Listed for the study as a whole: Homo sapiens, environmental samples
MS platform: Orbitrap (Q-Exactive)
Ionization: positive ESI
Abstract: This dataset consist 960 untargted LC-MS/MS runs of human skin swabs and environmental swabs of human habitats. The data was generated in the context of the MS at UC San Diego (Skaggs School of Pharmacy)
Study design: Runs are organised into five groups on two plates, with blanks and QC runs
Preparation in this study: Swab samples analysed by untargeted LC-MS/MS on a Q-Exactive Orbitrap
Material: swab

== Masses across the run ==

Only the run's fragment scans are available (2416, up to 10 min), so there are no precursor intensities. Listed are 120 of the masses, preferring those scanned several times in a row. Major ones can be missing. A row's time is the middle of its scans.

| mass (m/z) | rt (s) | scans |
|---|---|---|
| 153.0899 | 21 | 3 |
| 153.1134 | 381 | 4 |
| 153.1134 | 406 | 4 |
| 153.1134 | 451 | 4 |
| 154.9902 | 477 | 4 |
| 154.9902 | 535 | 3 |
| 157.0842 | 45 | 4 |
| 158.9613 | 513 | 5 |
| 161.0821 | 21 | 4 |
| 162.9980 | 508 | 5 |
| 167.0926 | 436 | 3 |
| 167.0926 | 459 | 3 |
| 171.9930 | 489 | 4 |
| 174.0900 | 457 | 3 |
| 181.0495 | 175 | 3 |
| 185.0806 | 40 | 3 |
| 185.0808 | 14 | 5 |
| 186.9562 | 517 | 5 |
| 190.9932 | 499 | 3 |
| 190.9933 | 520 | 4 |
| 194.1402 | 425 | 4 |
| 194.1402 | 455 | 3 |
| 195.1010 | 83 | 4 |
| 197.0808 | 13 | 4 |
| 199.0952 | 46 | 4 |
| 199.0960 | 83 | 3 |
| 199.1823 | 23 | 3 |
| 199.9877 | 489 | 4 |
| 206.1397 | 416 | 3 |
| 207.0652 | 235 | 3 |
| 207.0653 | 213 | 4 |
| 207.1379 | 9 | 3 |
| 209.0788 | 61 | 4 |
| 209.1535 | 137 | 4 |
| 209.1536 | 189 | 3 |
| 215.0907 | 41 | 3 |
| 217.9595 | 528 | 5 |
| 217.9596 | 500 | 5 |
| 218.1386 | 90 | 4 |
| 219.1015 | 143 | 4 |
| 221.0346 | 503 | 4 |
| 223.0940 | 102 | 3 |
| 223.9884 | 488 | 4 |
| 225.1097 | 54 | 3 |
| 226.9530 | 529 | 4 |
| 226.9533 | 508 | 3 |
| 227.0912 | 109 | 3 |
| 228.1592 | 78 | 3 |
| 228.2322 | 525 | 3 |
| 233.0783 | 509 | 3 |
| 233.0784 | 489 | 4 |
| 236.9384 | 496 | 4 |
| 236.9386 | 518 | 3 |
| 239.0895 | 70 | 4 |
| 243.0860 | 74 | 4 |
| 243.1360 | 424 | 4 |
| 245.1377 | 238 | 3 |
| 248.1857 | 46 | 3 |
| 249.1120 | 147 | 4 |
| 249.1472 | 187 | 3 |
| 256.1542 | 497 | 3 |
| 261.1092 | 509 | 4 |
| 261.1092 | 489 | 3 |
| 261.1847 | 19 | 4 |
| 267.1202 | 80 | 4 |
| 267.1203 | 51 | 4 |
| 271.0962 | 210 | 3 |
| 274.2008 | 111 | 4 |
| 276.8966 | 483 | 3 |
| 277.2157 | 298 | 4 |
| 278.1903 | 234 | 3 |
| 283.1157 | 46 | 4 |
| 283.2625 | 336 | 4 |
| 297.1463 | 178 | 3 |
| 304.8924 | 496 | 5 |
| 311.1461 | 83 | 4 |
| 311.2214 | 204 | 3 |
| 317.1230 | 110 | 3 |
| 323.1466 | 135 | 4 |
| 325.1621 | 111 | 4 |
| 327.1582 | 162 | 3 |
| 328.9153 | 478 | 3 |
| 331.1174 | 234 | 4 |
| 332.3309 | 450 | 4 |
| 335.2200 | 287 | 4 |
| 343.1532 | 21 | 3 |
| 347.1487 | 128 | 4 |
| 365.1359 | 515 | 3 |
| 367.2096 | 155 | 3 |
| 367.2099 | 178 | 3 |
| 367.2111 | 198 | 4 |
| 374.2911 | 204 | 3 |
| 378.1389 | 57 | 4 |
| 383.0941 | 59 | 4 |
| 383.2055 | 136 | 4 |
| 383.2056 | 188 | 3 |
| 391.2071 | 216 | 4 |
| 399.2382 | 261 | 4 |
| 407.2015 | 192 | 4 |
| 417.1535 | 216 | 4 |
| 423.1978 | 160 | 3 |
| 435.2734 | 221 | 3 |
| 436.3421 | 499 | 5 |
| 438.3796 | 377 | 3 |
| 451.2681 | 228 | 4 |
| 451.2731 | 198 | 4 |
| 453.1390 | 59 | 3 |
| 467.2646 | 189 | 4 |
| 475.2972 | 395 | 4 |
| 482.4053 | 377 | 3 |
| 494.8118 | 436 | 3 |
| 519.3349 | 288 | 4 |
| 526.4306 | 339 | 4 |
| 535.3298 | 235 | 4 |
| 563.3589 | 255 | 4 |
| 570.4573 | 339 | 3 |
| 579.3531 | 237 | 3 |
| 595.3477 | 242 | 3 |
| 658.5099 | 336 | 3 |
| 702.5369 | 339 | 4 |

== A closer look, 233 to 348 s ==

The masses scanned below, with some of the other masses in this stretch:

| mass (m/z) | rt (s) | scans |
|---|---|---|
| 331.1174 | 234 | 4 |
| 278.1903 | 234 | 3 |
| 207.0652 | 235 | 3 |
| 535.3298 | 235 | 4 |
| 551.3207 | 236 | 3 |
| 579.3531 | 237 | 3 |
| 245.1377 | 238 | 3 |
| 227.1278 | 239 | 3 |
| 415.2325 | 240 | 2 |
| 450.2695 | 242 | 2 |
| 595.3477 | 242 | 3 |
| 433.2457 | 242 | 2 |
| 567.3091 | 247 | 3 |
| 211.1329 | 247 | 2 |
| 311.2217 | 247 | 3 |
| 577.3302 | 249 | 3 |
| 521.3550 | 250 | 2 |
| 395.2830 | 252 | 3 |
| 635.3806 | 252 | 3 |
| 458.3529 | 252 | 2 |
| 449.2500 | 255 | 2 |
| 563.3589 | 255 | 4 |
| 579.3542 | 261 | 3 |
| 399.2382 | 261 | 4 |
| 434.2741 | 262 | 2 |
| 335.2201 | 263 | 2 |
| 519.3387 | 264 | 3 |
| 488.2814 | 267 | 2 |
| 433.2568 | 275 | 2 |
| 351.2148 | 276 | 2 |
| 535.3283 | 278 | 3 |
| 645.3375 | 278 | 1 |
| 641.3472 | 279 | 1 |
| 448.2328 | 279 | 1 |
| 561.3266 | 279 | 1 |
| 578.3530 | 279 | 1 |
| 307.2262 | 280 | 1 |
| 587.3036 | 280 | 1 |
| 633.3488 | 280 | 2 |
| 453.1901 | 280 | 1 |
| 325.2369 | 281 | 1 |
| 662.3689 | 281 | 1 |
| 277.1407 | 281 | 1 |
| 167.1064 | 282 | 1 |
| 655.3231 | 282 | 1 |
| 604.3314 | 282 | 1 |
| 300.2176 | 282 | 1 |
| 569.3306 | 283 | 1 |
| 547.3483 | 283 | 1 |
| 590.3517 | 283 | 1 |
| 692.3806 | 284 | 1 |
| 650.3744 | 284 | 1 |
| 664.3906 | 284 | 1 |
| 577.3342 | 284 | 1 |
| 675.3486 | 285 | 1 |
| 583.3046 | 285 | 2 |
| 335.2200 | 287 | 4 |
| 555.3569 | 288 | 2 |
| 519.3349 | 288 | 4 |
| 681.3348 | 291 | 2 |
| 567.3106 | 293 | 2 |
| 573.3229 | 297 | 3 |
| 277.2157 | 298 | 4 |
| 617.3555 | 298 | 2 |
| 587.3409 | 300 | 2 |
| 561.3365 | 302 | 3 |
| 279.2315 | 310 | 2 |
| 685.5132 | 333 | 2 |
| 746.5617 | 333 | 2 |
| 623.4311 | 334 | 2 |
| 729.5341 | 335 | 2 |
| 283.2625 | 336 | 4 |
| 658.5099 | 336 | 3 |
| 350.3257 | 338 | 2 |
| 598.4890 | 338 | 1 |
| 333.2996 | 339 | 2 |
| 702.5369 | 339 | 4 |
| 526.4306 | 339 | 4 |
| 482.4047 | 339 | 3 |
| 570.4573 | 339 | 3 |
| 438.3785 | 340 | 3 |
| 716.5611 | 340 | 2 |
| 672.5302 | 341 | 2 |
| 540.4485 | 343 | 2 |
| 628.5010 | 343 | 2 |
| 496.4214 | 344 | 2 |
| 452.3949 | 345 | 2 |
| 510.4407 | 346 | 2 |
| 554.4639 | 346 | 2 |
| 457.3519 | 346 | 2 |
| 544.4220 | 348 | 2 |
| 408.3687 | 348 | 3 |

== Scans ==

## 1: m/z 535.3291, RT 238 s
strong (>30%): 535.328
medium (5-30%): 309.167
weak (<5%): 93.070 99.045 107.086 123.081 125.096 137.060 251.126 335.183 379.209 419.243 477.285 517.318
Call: Mass differences fit H2O to 517.318. Fragments with one fitting formula: 107.086 C8H11+, 99.045 C5H7O2+, 93.070 C7H9+.

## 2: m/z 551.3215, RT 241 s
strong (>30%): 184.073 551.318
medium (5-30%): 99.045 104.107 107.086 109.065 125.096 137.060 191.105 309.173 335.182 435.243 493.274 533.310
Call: Fragments with one fitting formula: 109.065 C7H9O+, 107.086 C8H11+, 104.107 C5H14NO+, 99.045 C5H7O2+. Often a marker: 104.107 (choline); isomers are possible.

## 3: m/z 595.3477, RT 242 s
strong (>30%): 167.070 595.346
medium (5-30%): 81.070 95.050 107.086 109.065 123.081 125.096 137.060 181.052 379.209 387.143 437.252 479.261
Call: Tentative composition C30H52NaO10+. This scan alone may not settle the call. Confidence 0.57.
Annotated peaks:
m/z 81.070 C6H9+
m/z 95.050 C6H7O+
m/z 107.086 C8H11+
m/z 109.065 C7H9O+
m/z 137.060 C8H9O2+
m/z 167.070 C9H11O3+
m/z 379.209 C19H32NaO6+
m/z 437.252 C22H38NaO7+
m/z 479.261 C24H40NaO8+
m/z 595.346 C30H52NaO10+ (precursor)

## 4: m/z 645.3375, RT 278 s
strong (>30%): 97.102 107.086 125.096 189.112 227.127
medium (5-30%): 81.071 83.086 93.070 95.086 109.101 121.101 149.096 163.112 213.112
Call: Tentative formulas, best first: C34H49N2O10+, score 0.22. Fragments with one fitting formula: 109.101 C8H13+, 107.086 C8H11+, 97.102 C7H13+, 95.086 C7H11+, 93.070 C7H9+, 83.086 C6H11+, 81.071 C6H9+.

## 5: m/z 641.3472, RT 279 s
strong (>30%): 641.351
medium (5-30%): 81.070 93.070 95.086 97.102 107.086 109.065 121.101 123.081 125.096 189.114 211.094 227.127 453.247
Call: C31H54NaO12+; most likely C31H54O12 as [M+Na]+. No structure assigned. Another ion of the same compound would help confirm this. Confidence 0.71.
Annotated peaks:
m/z 81.070 C6H9+
m/z 93.070 C7H9+
m/z 95.086 C7H11+
m/z 97.102 C7H13+
m/z 107.086 C8H11+
m/z 109.065 C7H9O+
m/z 211.094 C9H16NaO4+
m/z 641.351 C31H54NaO12+ (precursor)

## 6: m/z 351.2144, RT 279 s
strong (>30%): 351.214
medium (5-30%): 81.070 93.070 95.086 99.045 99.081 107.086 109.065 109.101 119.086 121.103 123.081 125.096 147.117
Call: Tentative composition C18H32NaO5+. Confidence 0.58.
Annotated peaks:
m/z 81.070 C6H9+
m/z 93.070 C7H9+
m/z 95.086 C7H11+
m/z 99.081 C6H11O+
m/z 107.086 C8H11+
m/z 109.065 C7H9O+
m/z 109.101 C8H13+
m/z 119.086 C9H11+
m/z 147.117 C11H15+
m/z 351.214 C18H32NaO5+ (precursor)

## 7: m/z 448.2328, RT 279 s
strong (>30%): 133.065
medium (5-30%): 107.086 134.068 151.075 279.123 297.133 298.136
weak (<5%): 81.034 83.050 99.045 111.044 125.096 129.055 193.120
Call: C24H34NO7+; most likely C24H30O7 as [M+NH4]+. No structure assigned. Confidence 0.88. Class: Benzene and substituted derivatives.
Annotated peaks:
m/z 107.086 C8H11+
m/z 133.065 C9H9O+
m/z 151.075 C9H11O2+
m/z 279.123 C15H19O5+
m/z 297.133 C15H21O6+

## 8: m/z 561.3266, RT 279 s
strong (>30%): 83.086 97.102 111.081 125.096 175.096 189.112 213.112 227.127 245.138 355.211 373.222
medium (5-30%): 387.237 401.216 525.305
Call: Tentative composition C28H49O11+.
Annotated peaks:
m/z 83.086 C6H11+
m/z 97.102 C7H13+
m/z 111.081 C7H11O+
m/z 175.096 C8H15O4+
m/z 189.112 C9H17O4+
m/z 213.112 C11H17O4+
m/z 227.127 C12H19O4+
m/z 245.138 C12H21O5+
m/z 355.211 C19H31O6+
m/z 373.222 C19H33O7+
m/z 387.237 C20H35O7+
m/z 401.216 C20H33O8+
m/z 525.305 C28H45O9+ (2 H2O lost)

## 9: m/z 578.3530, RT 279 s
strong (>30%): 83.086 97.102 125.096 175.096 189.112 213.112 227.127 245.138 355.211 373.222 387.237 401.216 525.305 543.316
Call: Tentative composition C28H52NO11+.
Annotated peaks:
m/z 83.086 C6H11+
m/z 97.102 C7H13+
m/z 175.096 C8H15O4+
m/z 189.112 C9H17O4+
m/z 213.112 C11H17O4+
m/z 227.127 C12H19O4+
m/z 245.138 C12H21O5+
m/z 355.211 C19H31O6+
m/z 373.222 C19H33O7+
m/z 387.237 C20H35O7+
m/z 401.216 C20H33O8+
m/z 525.305 C28H45O9+ (2 H2O + NH3 lost)
m/z 543.316 C28H47O10+ (H2O + NH3 lost)

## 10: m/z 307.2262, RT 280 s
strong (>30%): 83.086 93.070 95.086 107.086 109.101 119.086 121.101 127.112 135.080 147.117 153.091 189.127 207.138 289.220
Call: C19H31O3+; most likely C19H30O3 as [M+H]+. No structure assigned. Confidence 0.80.
Annotated peaks:
m/z 83.086 C6H11+
m/z 93.070 C7H9+
m/z 95.086 C7H11+
m/z 107.086 C8H11+
m/z 109.101 C8H13+
m/z 119.086 C9H11+
m/z 127.112 C8H15O+
m/z 147.117 C11H15+
m/z 189.127 C13H17O+
m/z 207.138 C13H19O2+

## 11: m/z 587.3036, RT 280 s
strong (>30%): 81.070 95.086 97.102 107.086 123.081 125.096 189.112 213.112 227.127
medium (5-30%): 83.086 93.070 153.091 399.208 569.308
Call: Tentative composition C29H47O12+. This scan alone may not settle the call. Confidence 0.78.
Annotated peaks:
m/z 81.070 C6H9+
m/z 83.086 C6H11+
m/z 93.070 C7H9+
m/z 95.086 C7H11+
m/z 97.102 C7H13+
m/z 107.086 C8H11+
m/z 189.112 C9H17O4+
m/z 213.112 C11H17O4+
m/z 227.127 C12H19O4+

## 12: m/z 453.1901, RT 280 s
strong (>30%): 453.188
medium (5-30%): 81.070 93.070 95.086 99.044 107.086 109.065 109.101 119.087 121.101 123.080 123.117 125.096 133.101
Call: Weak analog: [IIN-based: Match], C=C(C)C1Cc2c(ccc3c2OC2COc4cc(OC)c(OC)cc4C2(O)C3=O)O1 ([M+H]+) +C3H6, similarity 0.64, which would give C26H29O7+. Fragments with one fitting formula: 123.117 C9H15+, 109.101 C8H13+, 109.065 C7H9O+, 107.086 C8H11+, 99.044 C5H7O2+, 95.086 C7H11+, 93.070 C7H9+, 81.070 C6H9+.

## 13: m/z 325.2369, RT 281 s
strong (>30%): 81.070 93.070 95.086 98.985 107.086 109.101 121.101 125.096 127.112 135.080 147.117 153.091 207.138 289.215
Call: C19H33O4+; most likely C19H32O4 as [M+H]+. No structure assigned. Confidence 0.90.
Annotated peaks:
m/z 81.070 C6H9+
m/z 93.070 C7H9+
m/z 95.086 C7H11+
m/z 107.086 C8H11+
m/z 109.101 C8H13+
m/z 127.112 C8H15O+
m/z 147.117 C11H15+
m/z 207.138 C13H19O2+
m/z 289.215 C19H29O2+ (2 H2O lost)

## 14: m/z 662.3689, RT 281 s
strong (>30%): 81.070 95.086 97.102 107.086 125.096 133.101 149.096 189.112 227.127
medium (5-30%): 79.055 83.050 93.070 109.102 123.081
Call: Tentative formulas, best first: C39H52NO8+, score 0.40. Fragments with one fitting formula: 109.102 C8H13+, 107.086 C8H11+, 97.102 C7H13+, 95.086 C7H11+, 93.070 C7H9+, 83.050 C5H7O+, 81.070 C6H9+, 79.055 C6H7+.

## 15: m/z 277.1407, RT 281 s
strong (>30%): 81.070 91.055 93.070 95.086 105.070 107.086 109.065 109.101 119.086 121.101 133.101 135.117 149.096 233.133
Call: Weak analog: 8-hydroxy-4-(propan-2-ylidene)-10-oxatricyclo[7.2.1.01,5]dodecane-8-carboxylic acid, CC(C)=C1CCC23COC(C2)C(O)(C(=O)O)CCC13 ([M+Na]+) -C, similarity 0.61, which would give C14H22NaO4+. Fragments with one fitting formula: 135.117 C10H15+, 119.086 C9H11+, 109.101 C8H13+, 109.065 C7H9O+, 107.086 C8H11+, 105.070 C8H9+, 95.086 C7H11+, 93.070 C7H9+, 91.055 C7H7+, 81.070 C6H9+. Often a marker: 91.055 (benzyl or tropylium); isomers are possible.

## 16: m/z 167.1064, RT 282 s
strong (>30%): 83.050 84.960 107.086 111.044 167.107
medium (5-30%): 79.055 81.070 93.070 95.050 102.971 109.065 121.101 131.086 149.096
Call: C10H15O2+; most likely C10H14O2 as [M+H]+. No structure assigned. Confidence 0.86.
Annotated peaks:
m/z 79.055 C6H7+ (C4H8O2 lost)
m/z 81.070 C6H9+ (C4H6O2 lost)
m/z 83.050 C5H7O+ (C5H8O lost)
m/z 93.070 C7H9+ (C3H6O2 lost)
m/z 95.050 C6H7O+ (C4H8O lost)
m/z 107.086 C8H11+ (C2H4O2 lost)
m/z 109.065 C7H9O+ (C3H6O lost)
m/z 111.044 C6H7O2+ (C4H8 lost)
m/z 131.086 C10H11+ (2 H2O lost)
m/z 167.107 C10H15O2+ (precursor)

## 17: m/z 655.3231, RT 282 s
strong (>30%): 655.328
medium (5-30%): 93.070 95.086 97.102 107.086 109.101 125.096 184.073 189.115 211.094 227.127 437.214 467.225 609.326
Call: Fragments with one fitting formula: 109.101 C8H13+, 107.086 C8H11+, 97.102 C7H13+, 95.086 C7H11+, 93.070 C7H9+.

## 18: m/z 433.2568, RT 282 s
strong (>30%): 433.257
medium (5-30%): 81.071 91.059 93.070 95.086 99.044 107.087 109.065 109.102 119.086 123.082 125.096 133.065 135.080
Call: C23H38NaO6+; most likely C23H38O6 as [M+Na]+. No structure assigned. Another ion of the same compound would help confirm this. Confidence 0.73.
Annotated peaks:
m/z 81.071 C6H9+
m/z 93.070 C7H9+
m/z 95.086 C7H11+
m/z 99.044 C5H7O2+
m/z 109.065 C7H9O+
m/z 109.102 C8H13+
m/z 119.086 C9H11+
m/z 133.065 C9H9O+
m/z 433.257 C23H38NaO6+ (precursor)

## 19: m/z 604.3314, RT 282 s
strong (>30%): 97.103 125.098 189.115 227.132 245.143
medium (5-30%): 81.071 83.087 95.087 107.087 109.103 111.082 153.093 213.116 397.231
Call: Tentative composition C29H50NO12+. Another ion of the same compound would help confirm this.

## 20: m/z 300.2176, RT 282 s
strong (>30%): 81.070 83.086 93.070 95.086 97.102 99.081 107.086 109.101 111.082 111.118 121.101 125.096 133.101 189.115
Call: Tentative composition C16H30NO4+. Confidence 0.77.
Annotated peaks:
m/z 81.070 C6H9+
m/z 83.086 C6H11+
m/z 93.070 C7H9+
m/z 95.086 C7H11+
m/z 97.102 C7H13+
m/z 99.081 C6H11O+
m/z 107.086 C8H11+
m/z 109.101 C8H13+

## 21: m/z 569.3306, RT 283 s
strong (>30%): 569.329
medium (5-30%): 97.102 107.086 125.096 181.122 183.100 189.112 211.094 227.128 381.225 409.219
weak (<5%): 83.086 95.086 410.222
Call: Tentative composition C28H50NaO10+.
Annotated peaks:
m/z 83.086 C6H11+
m/z 95.086 C7H11+
m/z 97.102 C7H13+
m/z 107.086 C8H11+
m/z 181.122 C11H17O2+
m/z 183.100 C8H16NaO3+
m/z 189.112 C9H17O4+
m/z 211.094 C9H16NaO4+
m/z 227.128 C12H19O4+
m/z 381.225 C19H34NaO6+
m/z 409.219 C20H34NaO7+
m/z 569.329 C28H50NaO10+ (precursor)

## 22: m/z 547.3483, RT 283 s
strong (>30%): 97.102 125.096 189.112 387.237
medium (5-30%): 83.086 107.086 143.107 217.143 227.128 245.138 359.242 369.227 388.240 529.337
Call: C28H51O10+; most likely C28H50O10 as [M+H]+. No structure assigned. Confidence 0.85.
Annotated peaks:
m/z 83.086 C6H11+
m/z 97.102 C7H13+
m/z 107.086 C8H11+
m/z 143.107 C8H15O2+
m/z 189.112 C9H17O4+
m/z 217.143 C11H21O4+
m/z 227.128 C12H19O4+
m/z 245.138 C12H21O5+
m/z 359.242 C19H35O6+
m/z 369.227 C20H33O6+
m/z 387.237 C20H35O7+
m/z 529.337 C28H49O9+ (H2O lost)

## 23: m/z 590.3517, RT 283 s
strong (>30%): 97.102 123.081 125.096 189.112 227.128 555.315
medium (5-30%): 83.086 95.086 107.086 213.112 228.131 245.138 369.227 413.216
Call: Tentative composition C29H52NO11+. Confidence 0.67.
Annotated peaks:
m/z 83.086 C6H11+
m/z 95.086 C7H11+
m/z 97.102 C7H13+
m/z 107.086 C8H11+
m/z 189.112 C9H17O4+
m/z 213.112 C11H17O4+
m/z 227.128 C12H19O4+
m/z 245.138 C12H21O5+
m/z 369.227 C20H33O6+
m/z 413.216 C21H33O8+
m/z 555.315 C29H47O10+ (H2O + NH3 lost)

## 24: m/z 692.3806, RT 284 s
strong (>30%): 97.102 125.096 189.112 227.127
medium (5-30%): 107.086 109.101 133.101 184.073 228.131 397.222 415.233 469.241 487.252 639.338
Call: Tentative composition C33H58NO14+. This scan alone may not settle the call. Confidence 0.69.
Annotated peaks:
m/z 97.102 C7H13+
m/z 107.086 C8H11+
m/z 109.101 C8H13+
m/z 189.112 C9H17O4+
m/z 227.127 C12H19O4+
m/z 397.222 C21H33O7+
m/z 415.233 C21H35O8+
m/z 487.252 C24H39O10+
m/z 639.338 C33H51O12+ (2 H2O + NH3 lost)

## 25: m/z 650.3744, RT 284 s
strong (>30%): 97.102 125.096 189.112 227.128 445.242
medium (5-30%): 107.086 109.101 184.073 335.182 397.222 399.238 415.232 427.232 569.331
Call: Tentative composition C31H56NO13+.
Annotated peaks:
m/z 97.102 C7H13+
m/z 107.086 C8H11+
m/z 109.101 C8H13+
m/z 189.112 C9H17O4+
m/z 227.128 C12H19O4+
m/z 397.222 C21H33O7+
m/z 399.238 C21H35O7+
m/z 415.232 C21H35O8+
m/z 427.232 C22H35O8+
m/z 445.242 C22H37O9+
m/z 569.331 C30H49O10+

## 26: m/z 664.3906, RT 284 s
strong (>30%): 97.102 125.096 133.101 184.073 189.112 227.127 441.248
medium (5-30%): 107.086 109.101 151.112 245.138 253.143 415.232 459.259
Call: Fragments with one fitting formula: 109.101 C8H13+, 107.086 C8H11+, 97.102 C7H13+.

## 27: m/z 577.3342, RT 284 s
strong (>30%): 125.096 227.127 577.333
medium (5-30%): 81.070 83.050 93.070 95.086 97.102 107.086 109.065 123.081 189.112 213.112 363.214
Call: Tentative formulas, best first: C30H50NaO9+, score 0.23. Fragments with one fitting formula: 109.065 C7H9O+, 107.086 C8H11+, 97.102 C7H13+, 95.086 C7H11+, 93.070 C7H9+, 83.050 C5H7O+, 81.070 C6H9+.

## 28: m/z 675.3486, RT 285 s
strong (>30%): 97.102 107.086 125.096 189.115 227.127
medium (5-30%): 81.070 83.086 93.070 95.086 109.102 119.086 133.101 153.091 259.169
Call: Tentative formulas, best first: C35H51N2O11+, score 0.20. Fragments with one fitting formula: 119.086 C9H11+, 109.102 C8H13+, 107.086 C8H11+, 97.102 C7H13+, 95.086 C7H11+, 93.070 C7H9+, 83.086 C6H11+, 81.070 C6H9+.

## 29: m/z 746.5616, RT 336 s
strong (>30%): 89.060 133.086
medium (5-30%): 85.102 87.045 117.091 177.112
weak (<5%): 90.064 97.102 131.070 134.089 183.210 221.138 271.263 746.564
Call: [M+NH4]+ of C37H76O13; a weak lead is CCCCCCCCCCCCCOCCOCCOCCOCCOCCOCCOCCOCCOCCOCCOCCOCCO or something close to it. Confidence 0.51.
Structure candidates for C37H76O13 [M+NH4]+, most likely first:
CCCCCCCCCCCCCOCCOCCOCCOCCOCCOCCOCCOCCOCCOCCOCCOCCO, p=37%
CC(C)CCCCCCCCCCOCCOCCOCCOCCOCCOCCOCCOCCOCCOCCOCCOCCO, p=4%
none of these, p=59%
Annotated peaks:
m/z 85.102 C6H13+
m/z 87.045 C4H7O2+
m/z 89.060 C4H9O2+
m/z 117.091 C6H13O2+
m/z 131.070 C6H11O3+
m/z 177.112 C8H17O4+
m/z 183.210 C13H27+
m/z 221.138 C10H21O5+
m/z 746.564 C37H80NO13+ (precursor)

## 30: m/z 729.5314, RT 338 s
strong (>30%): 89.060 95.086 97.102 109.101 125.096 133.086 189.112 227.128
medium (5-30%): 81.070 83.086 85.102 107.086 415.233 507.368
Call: Elutes with scan 29, and the two masses fit one molecule, C37H76O13, as [M+NH4]+ there and [M+H]+ here. Going by this scan only: Fragments with one fitting formula: 109.101 C8H13+, 107.086 C8H11+, 97.102 C7H13+, 95.086 C7H11+, 89.060 C4H9O2+, 85.102 C6H13+, 83.086 C6H11+, 81.070 C6H9+. Often a marker: 89.060 (polyethylene glycol unit); isomers are possible.

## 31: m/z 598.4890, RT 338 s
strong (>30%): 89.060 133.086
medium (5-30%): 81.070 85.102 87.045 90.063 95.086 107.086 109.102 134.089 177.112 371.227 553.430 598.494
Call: [M+NH4]+ of C31H64O9; a weak lead is CCCCCCCCCCCCCCCOCCOCCOCCOCCOCCOCCOCCOCCO or something close to it. Confidence 0.50. Class: Organooxygen compounds.
Structure candidates for C31H64O9 [M+NH4]+, most likely first:
CCCCCCCCCCCCCCCOCCOCCOCCOCCOCCOCCOCCOCCO, p=35%
none of these, p=65%
Annotated peaks:
m/z 81.070 C6H9+
m/z 85.102 C6H13+
m/z 87.045 C4H7O2+
m/z 95.086 C7H11+
m/z 107.086 C8H11+
m/z 109.102 C8H13+
m/z 371.227 C16H35O9+
m/z 553.430 C29H61O9+ (C2H7N lost)
m/z 598.494 C31H68NO9+ (precursor)

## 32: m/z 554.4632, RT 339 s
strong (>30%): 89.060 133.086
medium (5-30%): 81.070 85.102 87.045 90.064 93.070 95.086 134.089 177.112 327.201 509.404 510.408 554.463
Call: Tentative composition C29H64NO8+. Confidence 0.56.
Structure candidates for C29H60O8 [M+NH4]+, most likely first:
CCCCCCCCCCCCCCCOCCOCCOCCOCCOCCOCCOCCO, p=36%
none of these, p=64%
Annotated peaks:
m/z 81.070 C6H9+
m/z 85.102 C6H13+
m/z 87.045 C4H7O2+
m/z 93.070 C7H9+
m/z 95.086 C7H11+
m/z 327.201 C14H31O8+
m/z 509.404 C27H57O8+ (C2H7N lost)
m/z 554.463 C29H64NO8+ (precursor)

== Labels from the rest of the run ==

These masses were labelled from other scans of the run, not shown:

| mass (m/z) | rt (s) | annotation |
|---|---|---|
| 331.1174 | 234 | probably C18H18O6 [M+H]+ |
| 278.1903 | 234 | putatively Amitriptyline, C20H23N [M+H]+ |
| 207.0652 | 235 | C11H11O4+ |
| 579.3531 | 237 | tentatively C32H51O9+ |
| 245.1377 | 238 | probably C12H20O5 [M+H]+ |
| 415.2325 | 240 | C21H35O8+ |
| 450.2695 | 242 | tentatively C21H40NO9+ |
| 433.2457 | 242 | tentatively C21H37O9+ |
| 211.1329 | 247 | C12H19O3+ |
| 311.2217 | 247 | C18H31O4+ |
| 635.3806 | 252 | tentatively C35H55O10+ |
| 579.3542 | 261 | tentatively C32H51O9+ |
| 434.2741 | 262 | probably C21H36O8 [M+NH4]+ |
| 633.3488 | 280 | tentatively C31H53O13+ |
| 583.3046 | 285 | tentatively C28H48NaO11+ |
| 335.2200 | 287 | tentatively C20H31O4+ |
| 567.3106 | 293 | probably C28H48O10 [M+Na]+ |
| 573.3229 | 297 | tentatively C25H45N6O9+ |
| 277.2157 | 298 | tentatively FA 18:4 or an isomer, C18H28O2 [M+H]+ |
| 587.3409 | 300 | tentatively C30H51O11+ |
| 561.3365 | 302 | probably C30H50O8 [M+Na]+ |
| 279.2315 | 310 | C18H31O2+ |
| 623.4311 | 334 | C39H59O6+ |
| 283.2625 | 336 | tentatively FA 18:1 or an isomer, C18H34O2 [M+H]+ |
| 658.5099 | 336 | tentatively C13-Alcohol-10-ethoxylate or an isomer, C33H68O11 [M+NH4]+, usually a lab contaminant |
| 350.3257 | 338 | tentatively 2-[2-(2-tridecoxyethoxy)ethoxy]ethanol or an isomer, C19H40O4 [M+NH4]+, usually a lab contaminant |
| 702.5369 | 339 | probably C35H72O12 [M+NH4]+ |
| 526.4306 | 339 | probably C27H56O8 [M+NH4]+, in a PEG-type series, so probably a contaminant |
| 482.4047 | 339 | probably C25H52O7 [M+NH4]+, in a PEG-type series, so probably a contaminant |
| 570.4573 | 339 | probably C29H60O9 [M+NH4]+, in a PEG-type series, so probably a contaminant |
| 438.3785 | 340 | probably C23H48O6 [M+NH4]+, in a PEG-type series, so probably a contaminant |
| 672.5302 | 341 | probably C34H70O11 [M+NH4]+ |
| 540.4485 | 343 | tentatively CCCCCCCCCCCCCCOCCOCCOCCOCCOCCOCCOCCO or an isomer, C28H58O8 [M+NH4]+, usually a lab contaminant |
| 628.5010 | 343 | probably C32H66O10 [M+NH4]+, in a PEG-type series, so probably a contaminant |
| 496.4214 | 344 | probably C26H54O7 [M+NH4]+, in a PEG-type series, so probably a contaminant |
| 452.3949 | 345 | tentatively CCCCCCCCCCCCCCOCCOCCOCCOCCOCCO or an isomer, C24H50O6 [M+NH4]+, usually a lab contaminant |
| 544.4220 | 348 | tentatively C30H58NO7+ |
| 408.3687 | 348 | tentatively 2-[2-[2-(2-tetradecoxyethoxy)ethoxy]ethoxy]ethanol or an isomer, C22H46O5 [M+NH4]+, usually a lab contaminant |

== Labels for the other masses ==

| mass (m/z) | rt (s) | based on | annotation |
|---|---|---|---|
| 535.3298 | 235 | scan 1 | unknown |
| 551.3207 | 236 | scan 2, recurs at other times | unknown (perhaps background, or a peak's tail) |
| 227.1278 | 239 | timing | probably [M+H-H2O]+ of the molecule that gives 245.1377 (C12H20O5) |
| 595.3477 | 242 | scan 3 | tentatively C30H52NaO10+ |
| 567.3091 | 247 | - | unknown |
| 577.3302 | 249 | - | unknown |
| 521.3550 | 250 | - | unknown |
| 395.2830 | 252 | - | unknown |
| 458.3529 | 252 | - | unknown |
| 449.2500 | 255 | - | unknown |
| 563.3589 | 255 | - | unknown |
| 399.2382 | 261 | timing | probably [M+H-H2O]+ of the molecule that gives 434.2741 (C21H36O8) |
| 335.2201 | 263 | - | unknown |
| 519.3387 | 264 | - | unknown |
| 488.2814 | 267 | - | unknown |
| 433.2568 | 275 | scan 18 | probably C23H38O6 [M+Na]+ |
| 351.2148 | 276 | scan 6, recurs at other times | tentatively C18H32NaO5+ (perhaps background, or a peak's tail) |
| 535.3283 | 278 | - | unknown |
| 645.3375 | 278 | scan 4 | unknown |
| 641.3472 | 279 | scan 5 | probably C31H54O12 [M+Na]+ |
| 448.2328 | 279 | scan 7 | probably C24H30O7 [M+NH4]+ |
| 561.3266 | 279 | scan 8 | tentatively C28H49O11+ |
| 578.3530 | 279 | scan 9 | tentatively C28H52NO11+ |
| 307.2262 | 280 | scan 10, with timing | probably [M+H-H2O]+ of the molecule that gives 325.2369 (C19H32O4) |
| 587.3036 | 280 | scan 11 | tentatively C29H47O12+ |
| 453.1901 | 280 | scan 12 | unknown |
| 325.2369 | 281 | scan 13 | probably C19H32O4 [M+H]+ |
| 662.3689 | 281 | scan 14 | unknown |
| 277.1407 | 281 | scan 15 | unknown |
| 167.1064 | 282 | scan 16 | probably C10H14O2 [M+H]+ |
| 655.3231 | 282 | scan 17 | unknown |
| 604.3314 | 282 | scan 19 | tentatively C29H50NO12+ |
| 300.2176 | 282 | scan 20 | tentatively C16H30NO4+ |
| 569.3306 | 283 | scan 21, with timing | probably [M+Na]+ of the molecule that gives 547.3483 (C28H50O10) |
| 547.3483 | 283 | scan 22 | probably C28H50O10 [M+H]+ |
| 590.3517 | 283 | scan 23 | tentatively C29H52NO11+ |
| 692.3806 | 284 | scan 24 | tentatively C33H58NO14+ |
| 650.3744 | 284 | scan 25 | tentatively C31H56NO13+ |
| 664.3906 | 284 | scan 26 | unknown |
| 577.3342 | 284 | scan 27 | unknown |
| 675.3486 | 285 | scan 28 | unknown |
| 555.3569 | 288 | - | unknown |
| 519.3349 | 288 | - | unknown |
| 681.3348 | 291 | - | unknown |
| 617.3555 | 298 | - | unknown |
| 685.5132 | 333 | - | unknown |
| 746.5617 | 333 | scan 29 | tentatively CCCCCCCCCCCCCOCCOCCOCCOCCOCCOCCOCCOCCOCCOCCOCCOCCO or an isomer, C37H76O13 [M+NH4]+, usually a lab contaminant |
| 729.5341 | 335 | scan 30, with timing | probably [M+H]+ of the molecule that gives 746.5617 (C37H76O13), usually a lab contaminant |
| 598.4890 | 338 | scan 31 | tentatively CCCCCCCCCCCCCCCOCCOCCOCCOCCOCCOCCOCCOCCO or an isomer, C31H64O9 [M+NH4]+, usually a lab contaminant |
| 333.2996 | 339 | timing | probably [M+H]+ of the molecule that gives 350.3257 (tentatively 2-[2-(2-tridecoxyethoxy)ethoxy]ethanol or an isomer), usually a lab contaminant |
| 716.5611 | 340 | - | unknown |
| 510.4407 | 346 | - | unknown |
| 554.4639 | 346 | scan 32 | tentatively C29H64NO8+ |
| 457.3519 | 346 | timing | probably [M+Na]+ of the molecule that gives 452.3949 (tentatively CCCCCCCCCCCCCCOCCOCCOCCOCCOCCO or an isomer), usually a lab contaminant |

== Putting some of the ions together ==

- At 238 s, 2 masses probably come from one molecule, C12H20O5: 245.1377 [M+H]+ and 227.1278 [M+H-H2O]+.
- At 262 s, 2 masses probably come from one molecule, C21H36O8: 434.2741 [M+NH4]+ and 399.2382 [M+H-H2O]+.
- At 281 s, 2 masses probably come from one molecule, C19H32O4: 325.2369 [M+H]+ and 307.2262 [M+H-H2O]+.
- At 283 s, 2 masses probably come from one molecule, C28H50O10: 547.3483 [M+H]+ and 569.3306 [M+Na]+.
- At 333 s, 2 masses probably come from one molecule, tentatively CCCCCCCCCCCCCOCCOCCOCCOCCOCCOCCOCCOCCOCCOCCOCCOCCO or an isomer (C37H76O13), usually a lab contaminant: 746.5617 [M+NH4]+ and 729.5341 [M+H]+.
- At 338 s, 2 masses probably come from one molecule, tentatively 2-[2-(2-tridecoxyethoxy)ethoxy]ethanol or an isomer (C19H40O4), usually a lab contaminant: 350.3257 [M+NH4]+ and 333.2996 [M+H]+.
- At 345 s, 2 masses probably come from one molecule, tentatively CCCCCCCCCCCCCCOCCOCCOCCOCCOCCO or an isomer (C24H50O6), usually a lab contaminant: 452.3949 [M+NH4]+ and 457.3519 [M+Na]+.